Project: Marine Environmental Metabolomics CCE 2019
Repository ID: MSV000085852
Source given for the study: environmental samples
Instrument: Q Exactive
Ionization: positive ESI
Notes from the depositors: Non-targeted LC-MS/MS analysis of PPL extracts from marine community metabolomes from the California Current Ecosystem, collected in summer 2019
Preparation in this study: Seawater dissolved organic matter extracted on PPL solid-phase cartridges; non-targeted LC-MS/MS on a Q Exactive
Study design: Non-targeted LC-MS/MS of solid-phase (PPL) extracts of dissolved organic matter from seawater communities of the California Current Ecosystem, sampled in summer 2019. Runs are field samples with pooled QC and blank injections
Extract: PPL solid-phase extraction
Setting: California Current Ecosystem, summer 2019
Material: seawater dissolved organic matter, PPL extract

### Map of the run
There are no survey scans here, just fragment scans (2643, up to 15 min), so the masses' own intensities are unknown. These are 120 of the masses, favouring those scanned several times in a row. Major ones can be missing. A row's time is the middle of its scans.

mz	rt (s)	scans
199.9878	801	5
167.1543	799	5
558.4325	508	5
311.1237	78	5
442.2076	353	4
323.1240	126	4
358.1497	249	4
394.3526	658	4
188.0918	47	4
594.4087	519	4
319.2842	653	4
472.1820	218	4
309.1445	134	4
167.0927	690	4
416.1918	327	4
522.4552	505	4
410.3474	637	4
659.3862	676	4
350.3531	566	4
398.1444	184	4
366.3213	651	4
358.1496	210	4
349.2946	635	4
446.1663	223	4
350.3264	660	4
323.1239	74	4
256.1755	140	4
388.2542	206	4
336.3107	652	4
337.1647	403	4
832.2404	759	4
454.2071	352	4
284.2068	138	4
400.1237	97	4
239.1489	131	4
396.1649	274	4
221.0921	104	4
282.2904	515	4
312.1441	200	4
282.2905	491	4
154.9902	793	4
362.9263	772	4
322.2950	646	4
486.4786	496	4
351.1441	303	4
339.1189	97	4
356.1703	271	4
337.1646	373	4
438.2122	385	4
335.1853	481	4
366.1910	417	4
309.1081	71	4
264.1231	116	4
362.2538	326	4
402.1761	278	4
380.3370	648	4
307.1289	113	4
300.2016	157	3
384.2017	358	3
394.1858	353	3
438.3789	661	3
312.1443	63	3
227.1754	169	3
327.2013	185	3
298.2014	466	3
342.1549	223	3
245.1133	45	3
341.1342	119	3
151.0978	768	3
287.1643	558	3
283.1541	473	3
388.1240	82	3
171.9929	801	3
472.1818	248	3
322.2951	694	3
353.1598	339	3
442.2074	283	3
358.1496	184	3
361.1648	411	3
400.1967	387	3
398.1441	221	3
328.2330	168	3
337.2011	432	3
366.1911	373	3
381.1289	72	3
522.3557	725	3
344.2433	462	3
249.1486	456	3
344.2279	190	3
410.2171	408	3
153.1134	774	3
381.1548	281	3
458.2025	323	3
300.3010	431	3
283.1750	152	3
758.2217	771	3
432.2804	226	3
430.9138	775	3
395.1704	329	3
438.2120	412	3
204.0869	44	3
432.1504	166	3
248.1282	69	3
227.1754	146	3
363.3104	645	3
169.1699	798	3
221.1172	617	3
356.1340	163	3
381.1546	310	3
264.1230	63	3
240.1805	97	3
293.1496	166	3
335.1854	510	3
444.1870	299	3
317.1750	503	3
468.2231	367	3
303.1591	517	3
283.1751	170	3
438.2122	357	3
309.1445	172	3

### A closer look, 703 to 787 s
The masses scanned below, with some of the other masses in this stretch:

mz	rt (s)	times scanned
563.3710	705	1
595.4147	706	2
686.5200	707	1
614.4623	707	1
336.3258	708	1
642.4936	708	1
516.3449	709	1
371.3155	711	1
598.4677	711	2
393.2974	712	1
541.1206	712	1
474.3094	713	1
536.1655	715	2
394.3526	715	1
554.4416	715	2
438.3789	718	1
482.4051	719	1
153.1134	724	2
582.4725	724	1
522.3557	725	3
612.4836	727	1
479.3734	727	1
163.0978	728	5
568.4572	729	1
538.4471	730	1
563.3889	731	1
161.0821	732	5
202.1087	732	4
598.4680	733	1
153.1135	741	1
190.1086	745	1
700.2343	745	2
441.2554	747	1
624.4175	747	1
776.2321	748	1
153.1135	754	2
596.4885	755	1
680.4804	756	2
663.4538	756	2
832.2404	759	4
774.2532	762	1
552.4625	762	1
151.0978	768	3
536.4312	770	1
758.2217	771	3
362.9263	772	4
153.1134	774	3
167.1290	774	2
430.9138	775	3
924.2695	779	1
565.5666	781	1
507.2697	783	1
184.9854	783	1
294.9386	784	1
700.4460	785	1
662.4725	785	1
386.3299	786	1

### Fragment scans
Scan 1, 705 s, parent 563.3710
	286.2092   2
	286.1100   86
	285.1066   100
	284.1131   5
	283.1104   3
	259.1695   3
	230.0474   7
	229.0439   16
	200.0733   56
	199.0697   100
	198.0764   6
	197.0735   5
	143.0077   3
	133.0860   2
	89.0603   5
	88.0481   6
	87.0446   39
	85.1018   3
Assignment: Ion formula probably C34H52NaO5+. Another ion of the same compound would help confirm this. Some main peaks are unassigned, so the spectrum may be mixed.

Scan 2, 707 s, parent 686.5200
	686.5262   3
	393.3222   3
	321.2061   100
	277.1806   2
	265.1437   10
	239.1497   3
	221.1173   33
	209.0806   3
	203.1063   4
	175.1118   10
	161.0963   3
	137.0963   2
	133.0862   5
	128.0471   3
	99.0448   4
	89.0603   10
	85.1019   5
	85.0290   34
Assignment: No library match. No formula scored well. Fragments with one fitting formula: 89.0603 C4H9O2+, 85.0290 C4H5O2+.

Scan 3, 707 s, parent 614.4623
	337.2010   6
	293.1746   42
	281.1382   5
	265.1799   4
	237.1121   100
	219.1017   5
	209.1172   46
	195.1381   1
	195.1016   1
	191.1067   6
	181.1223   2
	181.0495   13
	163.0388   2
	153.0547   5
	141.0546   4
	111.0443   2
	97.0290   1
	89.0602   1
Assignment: C34H64NO8+; most likely C34H60O8 as [M+NH4]+. No structure assigned. Confidence 0.77.
Annotated peaks:
  237.1121 C13H17O4+
  219.1017 C13H15O3+
  209.1172 C12H17O3+
  191.1067 C12H15O2+
  181.0495 C9H9O4+
  153.0547 C8H9O3+
  141.0546 C7H9O3+

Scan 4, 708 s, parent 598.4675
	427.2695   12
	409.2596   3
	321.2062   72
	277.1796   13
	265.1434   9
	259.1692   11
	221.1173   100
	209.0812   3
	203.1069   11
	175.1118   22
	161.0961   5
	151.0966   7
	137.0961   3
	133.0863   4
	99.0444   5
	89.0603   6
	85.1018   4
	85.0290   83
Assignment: C34H64NO7+; most likely C34H60O7 as [M+NH4]+. No structure assigned. Confidence 0.75.
Annotated peaks:
  427.2695 C23H39O7+
  321.2062 C19H29O4+
  265.1434 C15H21O4+
  259.1692 C17H23O2+
  221.1173 C13H17O3+
  203.1069 C13H15O2+
  175.1118 C12H15O+
  161.0961 C11H13O+
  151.0966 C6H15O4+
  99.0444 C5H7O2+
  85.0290 C4H5O2+

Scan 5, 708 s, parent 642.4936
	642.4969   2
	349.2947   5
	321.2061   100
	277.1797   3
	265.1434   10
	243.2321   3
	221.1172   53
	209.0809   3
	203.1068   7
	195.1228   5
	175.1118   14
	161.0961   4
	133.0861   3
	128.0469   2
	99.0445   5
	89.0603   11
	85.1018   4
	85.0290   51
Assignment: C36H68NO8+; most likely C36H64O8 as [M+NH4]+. No structure assigned. Confidence 0.82.
Annotated peaks:
  642.4969 C36H68NO8+ precursor
  265.1434 C15H21O4+
  221.1172 C13H17O3+
  203.1068 C13H15O2+
  195.1228 C8H19O5+
  175.1118 C12H15O+
  99.0445 C5H7O2+
  85.1018 C6H13+
  85.0290 C4H5O2+

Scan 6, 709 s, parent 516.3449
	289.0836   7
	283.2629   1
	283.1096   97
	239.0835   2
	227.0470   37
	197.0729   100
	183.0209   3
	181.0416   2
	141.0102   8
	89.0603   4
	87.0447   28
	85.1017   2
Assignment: Ion formula probably C28H51ClNO5+. Confidence 0.64.
Annotated peaks:
  283.1096 C15H20ClO3+
  227.0470 C11H12ClO3+
  197.0729 C11H14ClO+
  141.0102 C7H6ClO+
  87.0447 C4H7O2+
Structure candidates for C28H47ClO5 [M+NH4]+, most likely first:
  CCCCCCCCCCCOCCOCCOC(=O)CCc1cc(Cl)c(O)c(C(C)(C)C)c1 (in silico) (0.12)
  other (0.88)

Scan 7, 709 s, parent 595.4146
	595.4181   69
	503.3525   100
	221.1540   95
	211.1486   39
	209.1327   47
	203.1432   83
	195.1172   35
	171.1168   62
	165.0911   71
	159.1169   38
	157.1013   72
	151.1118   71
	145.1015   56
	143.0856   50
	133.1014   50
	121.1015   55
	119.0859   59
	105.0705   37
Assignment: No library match. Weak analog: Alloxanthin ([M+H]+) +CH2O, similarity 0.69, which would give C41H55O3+. Ranked ion formulas (unconfirmed): C41H55O3+ 0.69. The first would be C41H54O3 as [M+H]+. If C41H55O3+: peaks explained: 503.3525 C34H47O3+, 221.1540 C14H21O2+, 211.1486 C16H19+, 209.1327 C16H17+, 203.1432 C14H19O+, 195.1172 C15H15+, 171.1168 C13H15+, 165.0911 C10H13O2+, 159.1169 C12H15+, 157.1013 C12H13+, 151.1118 C10H15O+, 145.1015 C11H13+, 143.0856 C11H11+, 133.1014 C10H13+, 121.1015 C9H13+, 119.0859 C9H11+, 105.0705 C8H9+.

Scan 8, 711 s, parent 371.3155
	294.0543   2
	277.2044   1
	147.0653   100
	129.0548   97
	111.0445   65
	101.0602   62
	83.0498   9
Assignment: Level 3: C22H42O4 | [M+H]+ | Di(2-ethylhexyl) adipate or isomer | CCC(CCCC)COC(=O)CCCCC(=O)OCC(CC)CCCC. Belongs to Lipids and lipid-like molecules / Fatty Acyls.
Annotated peaks:
  147.0653 C6H11O4+
  129.0548 C6H9O3+
  111.0445 C6H7O2+
  101.0602 C5H9O2+
  83.0498 C5H7O+

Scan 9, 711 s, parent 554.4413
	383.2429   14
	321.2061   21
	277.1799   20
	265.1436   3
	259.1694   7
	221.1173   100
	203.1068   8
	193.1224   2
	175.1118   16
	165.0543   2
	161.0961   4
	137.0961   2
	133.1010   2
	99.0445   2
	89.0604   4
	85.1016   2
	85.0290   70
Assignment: C32H60NO6+; most likely C32H56O6 as [M+NH4]+. No structure assigned. Confidence 0.75.
Annotated peaks:
  277.1799 C17H25O3+
  259.1694 C17H23O2+
  221.1173 C13H17O3+
  203.1068 C13H15O2+
  175.1118 C12H15O+
  161.0961 C11H13O+
  85.0290 C4H5O2+

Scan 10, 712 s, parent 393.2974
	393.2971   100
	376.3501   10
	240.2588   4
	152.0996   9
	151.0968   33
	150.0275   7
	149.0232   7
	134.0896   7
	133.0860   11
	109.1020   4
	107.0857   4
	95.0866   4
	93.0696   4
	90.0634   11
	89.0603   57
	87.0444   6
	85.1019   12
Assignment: Comes out with scan 8, and together they fit one molecule, C22H42O4, as [M+H]+ there and [M+Na]+ here. The ion is then C22H42NaO4+.
Annotated peaks:
  393.2971 C22H42NaO4+ precursor
  151.0968 C6H15O4+
  109.1020 C8H13+
  107.0857 C8H11+
  95.0866 C7H11+
  93.0696 C7H9+
  87.0444 C4H7O2+
  85.1019 C6H13+

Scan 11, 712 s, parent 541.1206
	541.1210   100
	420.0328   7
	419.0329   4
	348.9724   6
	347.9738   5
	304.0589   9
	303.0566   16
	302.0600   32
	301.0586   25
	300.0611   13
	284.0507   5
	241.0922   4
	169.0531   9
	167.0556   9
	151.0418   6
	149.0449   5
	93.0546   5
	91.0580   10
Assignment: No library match. No formula scored well. Fragments with one fitting formula: 149.0449 C5H9O5+, 93.0546 C3H9O3+.

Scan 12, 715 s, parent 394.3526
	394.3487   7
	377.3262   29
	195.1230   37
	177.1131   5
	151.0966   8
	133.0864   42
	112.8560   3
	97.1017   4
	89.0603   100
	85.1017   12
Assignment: C21H48NO5+; most likely C21H44O5 as [M+NH4]+. No structure assigned. Confidence 0.95. Class: Organooxygen compounds.
Annotated peaks:
  195.1230 C8H19O5+
  151.0966 C6H15O4+
  97.1017 C7H13+
  85.1017 C6H13+
Structure candidates for C21H44O5 [M+NH4]+, most likely first:
  2-[2-[2-(2-tridecoxyethoxy)ethoxy]ethoxy]ethanol, CCCCCCCCCCCCCOCCOCCOCCOCCO (0.13)
  2-[2-[2-(2-tridecan-7-yloxyethoxy)ethoxy]ethoxy]ethanol, CCCCCCC(CCCCCC)OCCOCCOCCOCCO (0.06)
  CCCCCCCCCCCC(C)OCCOCCOCCOCCO (in silico) (0.04)
  other (0.77)

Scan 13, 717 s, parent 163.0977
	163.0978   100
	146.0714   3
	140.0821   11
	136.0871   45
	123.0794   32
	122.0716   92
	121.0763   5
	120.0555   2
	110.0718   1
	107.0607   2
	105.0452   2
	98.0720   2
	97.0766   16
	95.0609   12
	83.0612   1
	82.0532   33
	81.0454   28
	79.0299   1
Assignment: Ion formula C8H11N4+; adduct and structure open. Confidence 1.00.
Annotated peaks:
  163.0978 C8H11N4+ precursor
  136.0871 C7H10N3+
  123.0794 C6H9N3+•
  122.0716 C6H8N3+
  121.0763 C7H9N2+
  97.0766 C5H9N2+
  95.0609 C5H7N2+
  81.0454 C4H5N2+

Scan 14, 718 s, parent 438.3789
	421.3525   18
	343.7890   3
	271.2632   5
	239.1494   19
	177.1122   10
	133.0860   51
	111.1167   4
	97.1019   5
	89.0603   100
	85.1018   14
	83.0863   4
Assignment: C23H52NO6+; most likely C23H48O6 as [M+NH4]+. No structure assigned. Confidence 0.98. Class: Organooxygen compounds.
Annotated peaks:
  239.1494 C10H23O6+
  97.1019 C7H13+
  85.1018 C6H13+
  83.0863 C6H11+

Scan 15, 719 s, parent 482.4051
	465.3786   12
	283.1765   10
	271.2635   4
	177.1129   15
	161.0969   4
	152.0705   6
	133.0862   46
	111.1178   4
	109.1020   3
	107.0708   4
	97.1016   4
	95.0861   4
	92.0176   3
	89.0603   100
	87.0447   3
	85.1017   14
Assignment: C25H56NO7+; most likely C25H52O7 as [M+NH4]+. No structure assigned. Confidence 0.97. Class: Organooxygen compounds.
Annotated peaks:
  283.1765 C12H27O7+
  161.0969 C11H13O+
  152.0705 C8H10NO2+
  85.1017 C6H13+

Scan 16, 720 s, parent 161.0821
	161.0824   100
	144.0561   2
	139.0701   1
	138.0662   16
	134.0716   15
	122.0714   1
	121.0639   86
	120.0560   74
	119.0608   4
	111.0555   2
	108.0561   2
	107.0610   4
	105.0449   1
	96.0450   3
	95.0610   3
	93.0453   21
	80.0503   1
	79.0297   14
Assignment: Ion formula C8H9N4+; adduct and structure open. Confidence 1.00.
Annotated peaks:
  161.0824 C8H9N4+ precursor
  134.0716 C7H8N3+
  121.0639 C6H7N3+•
  120.0560 C6H6N3+
  119.0608 C7H7N2+
  107.0610 C6H7N2+
  93.0453 C5H5N2+
  79.0297 C4H3N2+

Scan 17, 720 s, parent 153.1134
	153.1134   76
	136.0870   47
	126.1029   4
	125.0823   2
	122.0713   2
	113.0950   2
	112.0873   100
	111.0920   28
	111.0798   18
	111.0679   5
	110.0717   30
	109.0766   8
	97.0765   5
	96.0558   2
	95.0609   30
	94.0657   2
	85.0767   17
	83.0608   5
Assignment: Ion formula C7H13N4+; adduct and structure open. Confidence 1.00.
Annotated peaks:
  153.1134 C7H13N4+ precursor
  136.0870 C7H10N3+
  126.1029 C6H12N3+
  112.0873 C5H10N3+
  111.0920 C6H11N2+
  111.0679 C4H7N4+
  110.0717 C5H8N3+
  109.0766 C6H9N2+
  97.0765 C5H9N2+
  95.0609 C5H7N2+
  85.0767 C4H9N2+
  83.0608 C4H7N2+

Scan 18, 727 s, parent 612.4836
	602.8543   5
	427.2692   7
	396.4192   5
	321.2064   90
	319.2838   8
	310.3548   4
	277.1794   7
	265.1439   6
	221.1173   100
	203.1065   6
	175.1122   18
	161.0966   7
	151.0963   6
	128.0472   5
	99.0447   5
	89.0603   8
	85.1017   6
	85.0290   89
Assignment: C35H66NO7+; most likely C35H62O7 as [M+NH4]+. No structure assigned. Confidence 0.81.
Annotated peaks:
  427.2692 C23H39O7+
  321.2064 C19H29O4+
  265.1439 C15H21O4+
  221.1173 C13H17O3+
  203.1065 C13H15O2+
  175.1122 C12H15O+
  161.0966 C11H13O+
  151.0963 C6H15O4+
  99.0447 C5H7O2+
  85.1017 C6H13+
  85.0290 C4H5O2+

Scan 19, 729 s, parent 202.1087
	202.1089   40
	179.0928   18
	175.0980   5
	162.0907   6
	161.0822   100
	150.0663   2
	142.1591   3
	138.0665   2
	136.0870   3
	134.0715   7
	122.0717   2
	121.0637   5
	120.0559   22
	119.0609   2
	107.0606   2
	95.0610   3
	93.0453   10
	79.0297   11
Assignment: Ion formula C10H12N5+; adduct and structure open. Confidence 0.99.
Annotated peaks:
  202.1089 C10H12N5+ precursor
  175.0980 C9H11N4+
  161.0822 C8H9N4+
  134.0715 C7H8N3+
  120.0559 C6H6N3+
  93.0453 C5H5N2+
  79.0297 C4H3N2+

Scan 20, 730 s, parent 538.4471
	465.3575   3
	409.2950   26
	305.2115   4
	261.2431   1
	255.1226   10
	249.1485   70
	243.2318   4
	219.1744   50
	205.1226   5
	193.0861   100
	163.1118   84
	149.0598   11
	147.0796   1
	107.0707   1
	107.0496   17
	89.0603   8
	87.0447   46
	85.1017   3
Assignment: C32H60NO5+; most likely C32H56O5 as [M+NH4]+. No structure assigned. Confidence 0.99. Class: Fatty Acyls.
Annotated peaks:
  409.2950 C24H41O5+
  255.1226 C13H19O5+
  249.1485 C15H21O3+
  243.2318 C15H31O2+
  219.1744 C15H23O+
  205.1226 C13H17O2+
  193.0861 C11H13O3+
  163.1118 C11H15O+
  149.0598 C9H9O2+
  107.0496 C7H7O+
  87.0447 C4H7O2+
Structure candidates for C32H56O5 [M+NH4]+, most likely first:
  CCCCCCCCCCCOCCOCCOC(=O)CCc1cc(C(C)(C)C)c(O)c(C(C)(C)C)c1 (in silico) (0.17)
  other (0.83)

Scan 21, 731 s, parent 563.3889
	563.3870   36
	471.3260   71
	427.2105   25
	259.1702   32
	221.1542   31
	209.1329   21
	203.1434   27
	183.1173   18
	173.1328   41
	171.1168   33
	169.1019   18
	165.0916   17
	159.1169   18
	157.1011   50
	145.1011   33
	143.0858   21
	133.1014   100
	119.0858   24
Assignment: C40H51O2+; most likely C40H50O2 as [M+H]+. No structure assigned. Confidence 0.79. Class: Prenol lipids.
Annotated peaks:
  563.3870 C40H51O2+ precursor
  471.3260 C33H43O2+
  259.1702 C17H23O2+
  221.1542 C14H21O2+
  209.1329 C16H17+
  203.1434 C14H19O+
  183.1173 C14H15+
  173.1328 C13H17+
  171.1168 C13H15+
  169.1019 C13H13+
  165.0916 C10H13O2+
  159.1169 C12H15+
  157.1011 C12H13+
  145.1011 C11H13+
  143.0858 C11H11+
  133.1014 C10H13+
  119.0858 C9H11+

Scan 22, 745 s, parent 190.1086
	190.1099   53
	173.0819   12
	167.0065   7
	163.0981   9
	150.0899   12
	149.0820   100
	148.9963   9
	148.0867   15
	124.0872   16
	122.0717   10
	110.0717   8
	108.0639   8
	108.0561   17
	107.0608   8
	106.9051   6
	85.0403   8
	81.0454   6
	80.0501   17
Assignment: Ion formula C9H12N5+; adduct and structure open. Confidence 0.99.
Annotated peaks:
  190.1099 C9H12N5+ precursor
  173.0819 C9H9N4+
  163.0981 C8H11N4+
  150.0899 C7H10N4+•
  149.0820 C7H9N4+
  148.0867 C8H10N3+
  124.0872 C6H10N3+
  122.0717 C6H8N3+
  110.0717 C5H8N3+
  108.0561 C5H6N3+
  107.0608 C6H7N2+
  81.0454 C4H5N2+
  80.0501 C5H6N+

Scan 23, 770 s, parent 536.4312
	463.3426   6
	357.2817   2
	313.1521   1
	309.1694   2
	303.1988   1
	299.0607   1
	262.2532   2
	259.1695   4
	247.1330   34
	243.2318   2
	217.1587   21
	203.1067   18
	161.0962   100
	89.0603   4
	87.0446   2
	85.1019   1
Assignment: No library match. Ranked ion formulas (unconfirmed): C32H58NO5+ 0.88. If C32H58NO5+: fragments: 463.3426 C28H47O5+, 259.1695 C17H23O2+, 247.1330 C15H19O3+, 217.1587 C15H21O+, 203.1067 C13H15O2+, 161.0962 C11H13O+.

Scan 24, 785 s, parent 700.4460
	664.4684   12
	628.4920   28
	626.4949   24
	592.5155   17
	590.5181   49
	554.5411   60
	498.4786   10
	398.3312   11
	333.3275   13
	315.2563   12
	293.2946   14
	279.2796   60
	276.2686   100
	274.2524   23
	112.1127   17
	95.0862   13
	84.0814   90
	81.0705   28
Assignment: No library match. No formula scored well. Fragments with one fitting formula: 112.1127 C7H14N+, 95.0862 C7H11+, 84.0814 C5H10N+, 81.0705 C6H9+.

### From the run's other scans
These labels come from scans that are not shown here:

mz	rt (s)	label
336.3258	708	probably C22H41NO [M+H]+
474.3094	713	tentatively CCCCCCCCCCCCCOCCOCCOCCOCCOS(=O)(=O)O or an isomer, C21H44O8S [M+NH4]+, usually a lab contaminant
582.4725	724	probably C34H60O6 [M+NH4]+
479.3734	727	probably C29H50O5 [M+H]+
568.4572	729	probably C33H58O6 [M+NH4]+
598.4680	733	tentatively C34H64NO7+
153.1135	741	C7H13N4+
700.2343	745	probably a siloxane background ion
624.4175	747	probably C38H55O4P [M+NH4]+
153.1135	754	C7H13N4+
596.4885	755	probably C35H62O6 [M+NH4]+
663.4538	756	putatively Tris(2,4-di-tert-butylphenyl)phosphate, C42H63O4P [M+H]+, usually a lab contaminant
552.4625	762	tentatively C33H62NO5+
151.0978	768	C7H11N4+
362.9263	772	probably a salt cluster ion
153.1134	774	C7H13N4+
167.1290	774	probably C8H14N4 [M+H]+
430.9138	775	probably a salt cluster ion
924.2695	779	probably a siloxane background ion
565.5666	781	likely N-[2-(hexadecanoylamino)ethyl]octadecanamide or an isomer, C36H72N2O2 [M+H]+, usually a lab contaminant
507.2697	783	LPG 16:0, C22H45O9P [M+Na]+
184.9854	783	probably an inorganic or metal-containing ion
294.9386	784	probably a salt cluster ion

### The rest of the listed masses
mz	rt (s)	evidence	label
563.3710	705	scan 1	tentatively C34H52NaO5+ (the spectrum may be mixed)
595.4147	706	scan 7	unknown
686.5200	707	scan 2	unknown
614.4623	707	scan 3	probably C34H60O8 [M+NH4]+
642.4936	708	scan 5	probably C36H64O8 [M+NH4]+
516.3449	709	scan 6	tentatively C28H51ClNO5+
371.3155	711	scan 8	tentatively Di(2-ethylhexyl) adipate or an isomer, C22H42O4 [M+H]+, usually a lab contaminant
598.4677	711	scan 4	probably C34H60O7 [M+NH4]+
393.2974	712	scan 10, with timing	probably [M+Na]+ of the molecule that gives 371.3155 (tentatively Di(2-ethylhexyl) adipate or an isomer), usually a lab contaminant
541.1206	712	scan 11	unknown
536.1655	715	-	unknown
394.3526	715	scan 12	probably C21H44O5 [M+NH4]+
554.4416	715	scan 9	probably C32H56O6 [M+NH4]+
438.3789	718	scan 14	probably C23H48O6 [M+NH4]+
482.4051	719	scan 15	probably C25H52O7 [M+NH4]+
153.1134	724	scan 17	C7H13N4+
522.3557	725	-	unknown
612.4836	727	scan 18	probably C35H62O7 [M+NH4]+
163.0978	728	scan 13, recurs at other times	C8H11N4+ (perhaps background, or a peak's tail)
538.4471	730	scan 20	probably C32H56O5 [M+NH4]+
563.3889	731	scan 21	probably C40H50O2 [M+H]+
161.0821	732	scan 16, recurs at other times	C8H9N4+ (perhaps background, or a peak's tail)
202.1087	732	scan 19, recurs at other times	C10H12N5+ (perhaps background, or a peak's tail)
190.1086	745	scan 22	C9H12N5+
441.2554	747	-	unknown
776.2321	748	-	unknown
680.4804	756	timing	probably [M+NH4]+ of the molecule that gives 663.4538 (putatively Tris(2,4-di-tert-butylphenyl)phosphate), usually a lab contaminant
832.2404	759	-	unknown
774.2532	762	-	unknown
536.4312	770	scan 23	unknown
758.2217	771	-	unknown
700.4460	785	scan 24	unknown
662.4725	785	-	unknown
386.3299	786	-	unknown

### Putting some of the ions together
- At 711 s, 2 masses probably come from one molecule, tentatively Di(2-ethylhexyl) adipate or an isomer (C22H42O4), usually a lab contaminant: 371.3155 [M+H]+ and 393.2974 [M+Na]+.
- At 756 s, 2 masses probably come from one molecule, putatively Tris(2,4-di-tert-butylphenyl)phosphate (C42H63O4P), usually a lab contaminant: 663.4538 [M+H]+ and 680.4804 [M+NH4]+.